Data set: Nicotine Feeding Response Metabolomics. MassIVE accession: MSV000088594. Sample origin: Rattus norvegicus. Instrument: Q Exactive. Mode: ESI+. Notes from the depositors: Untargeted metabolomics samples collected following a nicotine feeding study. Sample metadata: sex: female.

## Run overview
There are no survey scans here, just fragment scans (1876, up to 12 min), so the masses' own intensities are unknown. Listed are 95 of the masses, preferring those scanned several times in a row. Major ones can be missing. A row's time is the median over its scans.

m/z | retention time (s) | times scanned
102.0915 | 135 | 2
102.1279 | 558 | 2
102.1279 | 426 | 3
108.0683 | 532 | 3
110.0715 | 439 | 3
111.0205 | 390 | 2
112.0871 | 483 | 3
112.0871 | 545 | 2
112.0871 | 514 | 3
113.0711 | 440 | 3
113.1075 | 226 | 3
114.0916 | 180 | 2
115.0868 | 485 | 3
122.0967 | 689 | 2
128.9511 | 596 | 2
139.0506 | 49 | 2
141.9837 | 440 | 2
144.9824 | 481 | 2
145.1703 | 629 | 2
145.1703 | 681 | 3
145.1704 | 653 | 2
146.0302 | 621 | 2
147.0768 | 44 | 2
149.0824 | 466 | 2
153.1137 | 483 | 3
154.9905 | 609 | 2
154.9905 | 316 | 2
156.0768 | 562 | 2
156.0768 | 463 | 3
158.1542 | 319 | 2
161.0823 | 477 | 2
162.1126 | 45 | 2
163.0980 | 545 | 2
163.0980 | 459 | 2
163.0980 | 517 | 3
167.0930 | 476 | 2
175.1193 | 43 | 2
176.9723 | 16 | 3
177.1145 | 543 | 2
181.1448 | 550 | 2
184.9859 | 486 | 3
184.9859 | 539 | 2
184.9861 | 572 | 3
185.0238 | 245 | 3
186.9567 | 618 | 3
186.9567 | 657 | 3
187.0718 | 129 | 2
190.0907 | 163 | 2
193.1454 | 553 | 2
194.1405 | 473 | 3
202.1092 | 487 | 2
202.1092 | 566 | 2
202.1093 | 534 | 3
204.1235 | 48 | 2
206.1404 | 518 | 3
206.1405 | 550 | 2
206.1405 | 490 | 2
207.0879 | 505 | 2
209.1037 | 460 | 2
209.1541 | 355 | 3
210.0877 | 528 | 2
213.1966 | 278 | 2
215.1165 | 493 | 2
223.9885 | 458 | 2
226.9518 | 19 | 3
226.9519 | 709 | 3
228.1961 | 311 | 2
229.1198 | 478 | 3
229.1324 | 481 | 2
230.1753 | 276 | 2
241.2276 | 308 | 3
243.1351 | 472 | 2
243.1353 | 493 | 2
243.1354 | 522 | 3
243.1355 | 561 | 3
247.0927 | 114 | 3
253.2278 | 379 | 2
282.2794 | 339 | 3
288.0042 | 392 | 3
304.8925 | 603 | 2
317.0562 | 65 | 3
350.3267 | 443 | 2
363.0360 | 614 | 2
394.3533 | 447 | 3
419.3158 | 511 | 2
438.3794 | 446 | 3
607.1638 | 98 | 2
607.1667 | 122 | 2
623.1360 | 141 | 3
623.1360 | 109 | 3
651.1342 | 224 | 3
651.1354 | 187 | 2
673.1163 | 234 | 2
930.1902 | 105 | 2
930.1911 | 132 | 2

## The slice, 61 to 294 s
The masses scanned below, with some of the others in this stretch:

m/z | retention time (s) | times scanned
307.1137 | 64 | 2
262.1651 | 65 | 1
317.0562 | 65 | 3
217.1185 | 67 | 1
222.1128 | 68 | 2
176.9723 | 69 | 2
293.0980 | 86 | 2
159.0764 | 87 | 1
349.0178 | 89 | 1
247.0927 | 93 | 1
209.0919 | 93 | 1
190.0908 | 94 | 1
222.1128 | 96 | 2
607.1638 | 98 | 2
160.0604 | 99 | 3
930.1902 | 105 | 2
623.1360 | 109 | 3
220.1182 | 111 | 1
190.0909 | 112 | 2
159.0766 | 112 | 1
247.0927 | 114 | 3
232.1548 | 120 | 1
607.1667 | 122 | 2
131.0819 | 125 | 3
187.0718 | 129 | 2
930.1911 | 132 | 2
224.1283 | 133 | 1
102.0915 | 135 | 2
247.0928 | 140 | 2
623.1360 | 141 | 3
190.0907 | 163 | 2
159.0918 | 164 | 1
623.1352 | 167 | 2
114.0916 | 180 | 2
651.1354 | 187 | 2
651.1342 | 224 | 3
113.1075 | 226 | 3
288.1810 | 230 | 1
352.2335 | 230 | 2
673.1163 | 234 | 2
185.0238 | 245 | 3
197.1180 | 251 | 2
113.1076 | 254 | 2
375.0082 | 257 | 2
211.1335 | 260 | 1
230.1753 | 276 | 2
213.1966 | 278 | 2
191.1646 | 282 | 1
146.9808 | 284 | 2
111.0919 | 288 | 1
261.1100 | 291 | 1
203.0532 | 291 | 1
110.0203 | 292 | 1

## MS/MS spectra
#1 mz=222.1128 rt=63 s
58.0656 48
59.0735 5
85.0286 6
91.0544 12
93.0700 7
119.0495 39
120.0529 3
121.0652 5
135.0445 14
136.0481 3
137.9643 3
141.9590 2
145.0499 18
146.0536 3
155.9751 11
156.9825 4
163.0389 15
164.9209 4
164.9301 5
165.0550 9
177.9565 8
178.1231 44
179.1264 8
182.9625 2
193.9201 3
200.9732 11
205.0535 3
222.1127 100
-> Ion formula C12H16NO3+; adduct and structure open.
Peak formulas, by exact mass: 222.1127: C12H16NO3+ (precursor); 178.1231: C11H16NO+ loss of CO2; 165.0550: C9H9O3+ loss of C3H7N; 163.0389: C9H7O3+ loss of C3H9N; 135.0445: C8H7O2+ loss of C4H9NO; 121.0652: C8H9O+ loss of C4H7NO2; 119.0495: C8H7O+ loss of C4H9NO2; 93.0700: C7H9+ loss of C5H7NO3; 91.0544: C7H7+ loss of C5H9NO3; 85.0286: C4H5O2+ loss of C8H11NO; 58.0656: C3H8N+ loss of C9H8O3

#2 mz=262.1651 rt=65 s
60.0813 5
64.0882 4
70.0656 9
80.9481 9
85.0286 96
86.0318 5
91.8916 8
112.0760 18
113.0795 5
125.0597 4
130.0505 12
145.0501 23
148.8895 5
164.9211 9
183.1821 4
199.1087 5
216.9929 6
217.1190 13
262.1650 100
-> [M+H]+ of CAR 5:0;O, C12H23NO5 (rule-based lipid annotation).
Peak formulas, by exact mass: 262.1650: C12H24NO5+ (precursor); 145.0501: C6H9O4+ loss of C6H15NO; 130.0505: C5H8NO3+ loss of C7H16O2; 125.0597: C7H9O2+; 112.0760: C6H10NO+ loss of C6H14O4; 85.0286: C4H5O2+ loss of C8H19NO3; 70.0656: C4H8N+ loss of C8H16O5; 60.0813: C3H10N+

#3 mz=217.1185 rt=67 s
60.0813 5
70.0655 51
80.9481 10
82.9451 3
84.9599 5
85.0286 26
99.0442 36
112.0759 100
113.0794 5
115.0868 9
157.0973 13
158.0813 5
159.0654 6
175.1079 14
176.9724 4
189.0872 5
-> [M+H]+ of C9H16N2O4. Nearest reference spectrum 2,5-Bis(acetylamino)pentanoic acid, C(C)(=O)NC(CCCNC(C)=O)C(=O)O; the fit is partial, so an isomer is as likely. (Carboxylic acids and derivatives).
Peak formulas, by exact mass: 175.1079: C7H15N2O3+ loss of C2H2O; 159.0654: C7H11O4+ loss of C2H6N2; 158.0813: C7H12NO3+ loss of C2H5NO; 157.0973: C7H13N2O2+ loss of C2H4O2; 115.0868: C5H11N2O+ loss of C4H6O3; 112.0759: C6H10NO+ loss of C3H7NO3; 85.0286: C4H5O2+ loss of C5H12N2O2; 70.0655: C4H8N+ loss of C5H9NO4; 60.0813: C3H10N+ loss of C6H7NO4

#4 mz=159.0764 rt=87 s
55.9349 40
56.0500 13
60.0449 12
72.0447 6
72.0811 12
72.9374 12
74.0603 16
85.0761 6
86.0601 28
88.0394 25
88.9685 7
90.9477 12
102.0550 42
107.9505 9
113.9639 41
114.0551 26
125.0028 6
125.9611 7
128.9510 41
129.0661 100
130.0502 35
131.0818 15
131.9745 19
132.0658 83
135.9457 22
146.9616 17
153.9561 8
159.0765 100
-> Ion formula C6H11N2O3+; adduct and structure open.
Peak formulas, by exact mass: 159.0765: C6H11N2O3+ (precursor); 132.0658: C5H10NO3+ loss of HCN; 131.0818: C5H11N2O2+ loss of CO; 130.0502: C5H8NO3+ loss of CH3N; 129.0661: C5H9N2O2+ loss of CH2O; 114.0551: C5H8NO2+ loss of CH3NO; 102.0550: C4H8NO2+ loss of C2H3NO; 88.0394: C3H6NO2+ loss of C3H5NO; 86.0601: C4H8NO+ loss of C2H3NO2; 85.0761: C4H9N2+ loss of C2H2O3; 74.0603: C3H8NO+ loss of C3H3NO2; 72.0811: C4H10N+ loss of C2HNO3; 72.0447: C3H6NO+ loss of C3H5NO2; 60.0449: C2H6NO+ loss of C4H5NO2; 56.0500: C3H6N+ loss of C3H5NO3

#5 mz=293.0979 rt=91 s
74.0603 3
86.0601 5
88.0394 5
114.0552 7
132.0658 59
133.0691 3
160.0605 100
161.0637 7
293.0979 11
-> [M+H]+ of EDTA (C10H16N2O8); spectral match. O=C(O)CN(CCN(CC(=O)O)CC(=O)O)CC(=O)O. Belongs to Organic acids and derivatives > Carboxylic acids and derivatives.
Peak formulas, by exact mass: 293.0979: C10H17N2O8+ (precursor); 160.0605: C6H10NO4+ loss of C4H7NO4; 132.0658: C5H10NO3+ loss of C5H7NO5; 114.0552: C5H8NO2+ loss of C5H9NO6; 88.0394: C3H6NO2+; 86.0601: C4H8NO+; 74.0603: C3H8NO+

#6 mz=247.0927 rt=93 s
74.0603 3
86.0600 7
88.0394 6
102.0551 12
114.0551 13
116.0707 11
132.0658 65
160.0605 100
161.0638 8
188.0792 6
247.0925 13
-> Ion formula C9H15N2O6+; adduct and structure open. Likely class: Carboxylic acids and derivatives.
Peak formulas, by exact mass: 247.0925: C9H15N2O6+ (precursor); 160.0605: C6H10NO4+ loss of C3H5NO2; 132.0658: C5H10NO3+ loss of C4H5NO3; 116.0707: C5H10NO2+ loss of C4H5NO4; 114.0551: C5H8NO2+ loss of C4H7NO4; 102.0551: C4H8NO2+ loss of C5H7NO4; 88.0394: C3H6NO2+ loss of C6H9NO4; 86.0600: C4H8NO+ loss of C5H7NO5
Chance of each structure: O=C(O)CN(CO)CCN(CC(=O)O)CC(=O)O as [M+H-H2O]+ 0.17; C=[N+](CCN(CC(=O)O)CC(=O)O)CC(=O)O as [M]+ 0.06; not listed 0.77

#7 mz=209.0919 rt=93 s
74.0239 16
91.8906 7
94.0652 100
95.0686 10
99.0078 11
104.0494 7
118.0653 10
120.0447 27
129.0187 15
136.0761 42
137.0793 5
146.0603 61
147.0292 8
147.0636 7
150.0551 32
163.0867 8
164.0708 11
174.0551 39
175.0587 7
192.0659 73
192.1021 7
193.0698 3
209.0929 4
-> Putatively Kynurenine (C10H12N2O3, [M+H]+): Nc1ccccc1C(=O)CC(N)C(=O)O. Compound class: Organooxygen compounds.
Peak formulas, by exact mass: 209.0929: C10H13N2O3+ (precursor); 192.0659: C10H10NO3+ loss of NH3; 174.0551: C10H8NO2+ loss of H2O + NH3; 164.0708: C9H10NO2+ loss of CH3NO; 163.0867: C9H11N2O+ loss of CH2O2; 150.0551: C8H8NO2+ loss of C2H5NO; 146.0603: C9H8NO+ loss of CH5NO2; 136.0761: C8H10NO+ loss of C2H3NO2; 120.0447: C7H6NO+ loss of C3H7NO2; 118.0653: C8H8N+ loss of C2H5NO3; 104.0494: C7H6N+ loss of C3H7NO3; 99.0078: C4H3O3+ loss of C6H10N2; 94.0652: C6H8N+ loss of C4H5NO3; 74.0239: C2H4NO2+ loss of C8H9NO

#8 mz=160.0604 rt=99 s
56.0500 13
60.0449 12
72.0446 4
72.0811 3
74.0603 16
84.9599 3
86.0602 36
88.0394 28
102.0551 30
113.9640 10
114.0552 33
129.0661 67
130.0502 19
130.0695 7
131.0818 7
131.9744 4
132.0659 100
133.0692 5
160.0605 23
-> Ion formula C6H10NO4+; adduct and structure open. May be an in-source fragment.
Peak formulas, by exact mass: 160.0605: C6H10NO4+ (precursor); 132.0659: C5H10NO3+ loss of CO; 130.0502: C5H8NO3+ loss of CH2O; 114.0552: C5H8NO2+ loss of CH2O2; 102.0551: C4H8NO2+ loss of C2H2O2; 88.0394: C3H6NO2+ loss of C3H4O2; 86.0602: C4H8NO+ loss of C2H2O3; 74.0603: C3H8NO+ loss of C3H2O3; 72.0446: C3H6NO+ loss of C3H4O3; 60.0449: C2H6NO+ loss of C4H4O3; 56.0500: C3H6N+ loss of C3H4O4

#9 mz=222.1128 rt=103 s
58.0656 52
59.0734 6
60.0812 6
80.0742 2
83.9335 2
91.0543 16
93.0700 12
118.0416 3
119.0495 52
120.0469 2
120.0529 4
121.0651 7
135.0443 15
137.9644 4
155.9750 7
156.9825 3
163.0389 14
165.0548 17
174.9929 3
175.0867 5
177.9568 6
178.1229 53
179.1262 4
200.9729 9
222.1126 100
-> Ion formula C12H16NO3+; adduct and structure open.
Peak formulas, by exact mass: 222.1126: C12H16NO3+ (precursor); 178.1229: C11H16NO+ loss of CO2; 165.0548: C9H9O3+ loss of C3H7N; 163.0389: C9H7O3+ loss of C3H9N; 135.0443: C8H7O2+ loss of C4H9NO; 121.0651: C8H9O+ loss of C4H7NO2; 119.0495: C8H7O+ loss of C4H9NO2; 93.0700: C7H9+ loss of C5H7NO3; 91.0543: C7H7+ loss of C5H9NO3; 60.0812: C3H10N+ loss of C9H6O3; 58.0656: C3H8N+ loss of C9H8O3

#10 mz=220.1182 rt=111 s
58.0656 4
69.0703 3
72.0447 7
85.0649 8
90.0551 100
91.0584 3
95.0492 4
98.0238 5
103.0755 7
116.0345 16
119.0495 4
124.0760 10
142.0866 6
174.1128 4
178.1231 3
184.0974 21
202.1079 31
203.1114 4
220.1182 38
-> [M+H]+ of pantothenic acid (C9H17NO5); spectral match. CC(C)(CO)C(O)C(=O)NCCC(=O)O. (Organic oxygen compounds > Organooxygen compounds).
Peak formulas, by exact mass: 220.1182: C9H18NO5+ (precursor); 202.1079: C9H16NO4+ loss of H2O; 184.0974: C9H14NO3+ loss of 2 H2O; 174.1128: C8H16NO3+ loss of CH2O2; 142.0866: C7H12NO2+ loss of C2H6O3; 124.0760: C7H10NO+; 116.0345: C4H6NO3+ loss of C5H12O2; 103.0755: C5H11O2+ loss of C4H7NO3; 98.0238: C4H4NO2+; 95.0492: C6H7O+; 90.0551: C3H8NO2+ loss of C6H10O3; 85.0649: C5H9O+ loss of C4H9NO4; 72.0447: C3H6NO+ loss of C6H12O4; 69.0703: C5H9+ loss of C4H9NO5

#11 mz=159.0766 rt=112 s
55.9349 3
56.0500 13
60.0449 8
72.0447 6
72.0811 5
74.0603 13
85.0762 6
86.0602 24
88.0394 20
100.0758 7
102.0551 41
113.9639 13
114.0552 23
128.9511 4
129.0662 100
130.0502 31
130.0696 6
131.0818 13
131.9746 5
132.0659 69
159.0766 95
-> Ion formula C6H11N2O3+; adduct and structure open.
Peak formulas, by exact mass: 159.0766: C6H11N2O3+ (precursor); 132.0659: C5H10NO3+ loss of HCN; 131.0818: C5H11N2O2+ loss of CO; 130.0502: C5H8NO3+ loss of CH3N; 129.0662: C5H9N2O2+ loss of CH2O; 114.0552: C5H8NO2+ loss of CH3NO; 102.0551: C4H8NO2+ loss of C2H3NO; 100.0758: C5H10NO+ loss of CHNO2; 88.0394: C3H6NO2+ loss of C3H5NO; 86.0602: C4H8NO+ loss of C2H3NO2; 85.0762: C4H9N2+ loss of C2H2O3; 74.0603: C3H8NO+ loss of C3H3NO2; 72.0811: C4H10N+ loss of C2HNO3; 72.0447: C3H6NO+ loss of C3H5NO2; 60.0449: C2H6NO+ loss of C4H5NO2; 56.0500: C3H6N+ loss of C3H5NO3

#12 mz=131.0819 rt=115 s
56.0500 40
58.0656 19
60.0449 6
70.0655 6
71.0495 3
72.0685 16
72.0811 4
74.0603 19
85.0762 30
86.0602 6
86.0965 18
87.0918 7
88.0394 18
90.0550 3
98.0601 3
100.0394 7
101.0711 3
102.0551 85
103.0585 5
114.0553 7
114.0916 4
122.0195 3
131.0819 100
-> C5H11N2O2+; most likely C5H10N2O2 as [M+H]+. No structure assigned.
Peak formulas, by exact mass: 131.0819: C5H11N2O2+ (precursor); 114.0553: C5H8NO2+ loss of NH3; 102.0551: C4H8NO2+ loss of CH3N; 100.0394: C4H6NO2+ loss of CH5N; 88.0394: C3H6NO2+ loss of C2H5N; 87.0918: C4H11N2+ loss of CO2; 86.0602: C4H8NO+ loss of CH3NO; 85.0762: C4H9N2+ loss of CH2O2; 74.0603: C3H8NO+ loss of C2H3NO; 72.0811: C4H10N+ loss of CHNO2; 70.0655: C4H8N+ loss of CH3NO2; 60.0449: C2H6NO+ loss of C3H5NO; 58.0656: C3H8N+ loss of C2H3NO2; 56.0500: C3H6N+ loss of C2H5NO2
Chance of each structure for C5H10N2O2 [M+H]+: 2-imidazolidin-1-ylacetic acid, O=C(O)CN1CCNC1 0.26; not listed 0.74

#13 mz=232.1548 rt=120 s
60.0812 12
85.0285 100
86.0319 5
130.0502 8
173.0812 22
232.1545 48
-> Ion formula C11H22NO4+; adduct and structure open. Likely class: Fatty Acyls.
Peak formulas, by exact mass: 232.1545: C11H22NO4+ (precursor); 173.0812: C8H13O4+ loss of C3H9N; 130.0502: C5H8NO3+ loss of C6H14O; 85.0285: C4H5O2+ loss of C7H17NO2; 60.0812: C3H10N+ loss of C8H12O4

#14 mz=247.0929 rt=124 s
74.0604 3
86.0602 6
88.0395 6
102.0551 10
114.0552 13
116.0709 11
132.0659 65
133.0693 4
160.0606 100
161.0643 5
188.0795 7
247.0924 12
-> Ion formula C9H15N2O6+; adduct and structure open. Likely class: Carboxylic acids and derivatives.
Peak formulas, by exact mass: 247.0924: C9H15N2O6+ (precursor); 160.0606: C6H10NO4+ loss of C3H5NO2; 132.0659: C5H10NO3+ loss of C4H5NO3; 116.0709: C5H10NO2+ loss of C4H5NO4; 114.0552: C5H8NO2+ loss of C4H7NO4; 102.0551: C4H8NO2+ loss of C5H7NO4; 88.0395: C3H6NO2+ loss of C6H9NO4; 86.0602: C4H8NO+ loss of C5H7NO5
Chance of each structure: O=C(O)CN(CO)CCN(CC(=O)O)CC(=O)O as [M+H-H2O]+ 0.17; C=[N+](CCN(CC(=O)O)CC(=O)O)CC(=O)O as [M]+ 0.06; not listed 0.77

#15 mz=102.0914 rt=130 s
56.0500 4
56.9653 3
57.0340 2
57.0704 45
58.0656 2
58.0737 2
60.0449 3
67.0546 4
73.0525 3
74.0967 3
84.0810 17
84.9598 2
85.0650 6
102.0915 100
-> Ion formula C5H12NO+; adduct and structure open.
Peak formulas, by exact mass: 102.0915: C5H12NO+ (precursor); 85.0650: C5H9O+ loss of NH3; 84.0810: C5H10N+ loss of H2O; 74.0967: C4H12N+ loss of CO; 67.0546: C5H7+ loss of H2O + NH3; 60.0449: C2H6NO+ loss of C3H6; 58.0656: C3H8N+ loss of C2H4O; 57.0704: C4H9+ loss of CH3NO; 57.0340: C3H5O+ loss of C2H7N; 56.0500: C3H6N+ loss of C2H6O

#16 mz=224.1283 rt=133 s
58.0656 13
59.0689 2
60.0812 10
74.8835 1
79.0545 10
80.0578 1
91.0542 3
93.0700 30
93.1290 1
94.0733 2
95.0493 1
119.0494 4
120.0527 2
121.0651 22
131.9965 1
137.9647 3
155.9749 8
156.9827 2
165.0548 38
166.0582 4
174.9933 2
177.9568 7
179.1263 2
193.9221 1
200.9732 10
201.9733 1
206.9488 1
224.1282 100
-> Ion formula C12H18NO3+; adduct and structure open.
Peak formulas, by exact mass: 224.1282: C12H18NO3+ (precursor); 165.0548: C9H9O3+ loss of C3H9N; 121.0651: C8H9O+ loss of C4H9NO2; 119.0494: C8H7O+ loss of C4H11NO2; 93.0700: C7H9+ loss of C5H9NO3; 91.0542: C7H7+ loss of C5H11NO3; 79.0545: C6H7+ loss of C6H11NO3; 60.0812: C3H10N+ loss of C9H8O3; 58.0656: C3H8N+ loss of C9H10O3

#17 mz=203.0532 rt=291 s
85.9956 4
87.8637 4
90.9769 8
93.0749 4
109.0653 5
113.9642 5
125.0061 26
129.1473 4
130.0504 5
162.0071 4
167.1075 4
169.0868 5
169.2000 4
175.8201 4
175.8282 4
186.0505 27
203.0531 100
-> Ion formula C12H11OS+; adduct and structure open. A better scan would help confirm this.

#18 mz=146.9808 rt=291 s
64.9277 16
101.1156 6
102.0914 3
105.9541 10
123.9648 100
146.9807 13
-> Reads as inorganic or metal-containing ion.

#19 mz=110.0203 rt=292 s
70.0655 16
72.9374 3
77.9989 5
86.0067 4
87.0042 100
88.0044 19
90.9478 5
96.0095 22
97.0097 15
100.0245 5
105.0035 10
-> Reads as inorganic or metal-containing ion.

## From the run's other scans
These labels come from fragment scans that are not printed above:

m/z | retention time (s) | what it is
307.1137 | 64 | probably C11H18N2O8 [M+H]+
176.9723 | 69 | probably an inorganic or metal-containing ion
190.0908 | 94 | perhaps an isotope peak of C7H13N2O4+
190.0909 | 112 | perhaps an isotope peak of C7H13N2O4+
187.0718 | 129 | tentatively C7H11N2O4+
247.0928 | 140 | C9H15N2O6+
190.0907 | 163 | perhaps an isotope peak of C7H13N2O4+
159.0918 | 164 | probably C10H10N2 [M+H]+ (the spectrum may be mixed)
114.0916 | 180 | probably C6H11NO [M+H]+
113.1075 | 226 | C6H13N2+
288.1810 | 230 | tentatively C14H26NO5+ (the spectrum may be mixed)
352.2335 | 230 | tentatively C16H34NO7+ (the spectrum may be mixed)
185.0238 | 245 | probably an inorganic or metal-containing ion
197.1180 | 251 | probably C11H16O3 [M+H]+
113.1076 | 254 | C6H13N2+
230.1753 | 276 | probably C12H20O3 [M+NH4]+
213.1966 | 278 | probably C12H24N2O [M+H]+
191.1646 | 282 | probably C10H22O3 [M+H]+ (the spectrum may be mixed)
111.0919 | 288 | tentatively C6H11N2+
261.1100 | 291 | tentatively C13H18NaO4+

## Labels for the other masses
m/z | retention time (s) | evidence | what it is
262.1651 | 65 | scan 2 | CAR 5:0;O, C12H23NO5 [M+H]+
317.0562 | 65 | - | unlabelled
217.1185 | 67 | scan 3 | tentatively 2,5-Bis(acetylamino)pentanoic acid or an isomer, C9H16N2O4 [M+H]+
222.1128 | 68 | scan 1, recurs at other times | C12H16NO3+ (perhaps background, or a peak's tail)
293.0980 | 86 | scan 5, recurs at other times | putatively EDTA, C10H16N2O8 [M+H]+, usually a lab contaminant (perhaps background, or a peak's tail)
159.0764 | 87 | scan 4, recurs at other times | C6H11N2O3+ (perhaps background, or a peak's tail)
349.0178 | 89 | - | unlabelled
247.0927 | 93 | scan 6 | C9H15N2O6+
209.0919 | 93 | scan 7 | putatively Kynurenine, C10H12N2O3 [M+H]+
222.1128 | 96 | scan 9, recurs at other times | C12H16NO3+ (perhaps background, or a peak's tail)
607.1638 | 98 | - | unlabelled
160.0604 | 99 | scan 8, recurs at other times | C6H10NO4+ (perhaps background, or a peak's tail)
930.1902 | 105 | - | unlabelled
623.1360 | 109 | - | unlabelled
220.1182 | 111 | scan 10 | putatively pantothenic acid, C9H17NO5 [M+H]+
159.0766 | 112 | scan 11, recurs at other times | C6H11N2O3+ (perhaps background, or a peak's tail)
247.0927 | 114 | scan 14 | C9H15N2O6+
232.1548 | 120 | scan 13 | C11H22NO4+
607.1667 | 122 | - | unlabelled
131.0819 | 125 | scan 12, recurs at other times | probably C5H10N2O2 [M+H]+ (perhaps background, or a peak's tail)
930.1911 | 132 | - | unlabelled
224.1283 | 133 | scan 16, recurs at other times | C12H18NO3+ (perhaps background, or a peak's tail)
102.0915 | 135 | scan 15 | C5H12NO+
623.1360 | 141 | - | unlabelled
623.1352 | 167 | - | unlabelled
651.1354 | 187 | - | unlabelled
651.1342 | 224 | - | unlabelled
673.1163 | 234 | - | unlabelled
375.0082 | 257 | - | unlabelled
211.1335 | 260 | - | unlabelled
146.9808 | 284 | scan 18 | probably an inorganic or metal-containing ion
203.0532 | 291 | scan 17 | probably C12H11OS+
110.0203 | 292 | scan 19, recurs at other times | probably an inorganic or metal-containing ion (perhaps background, or a peak's tail)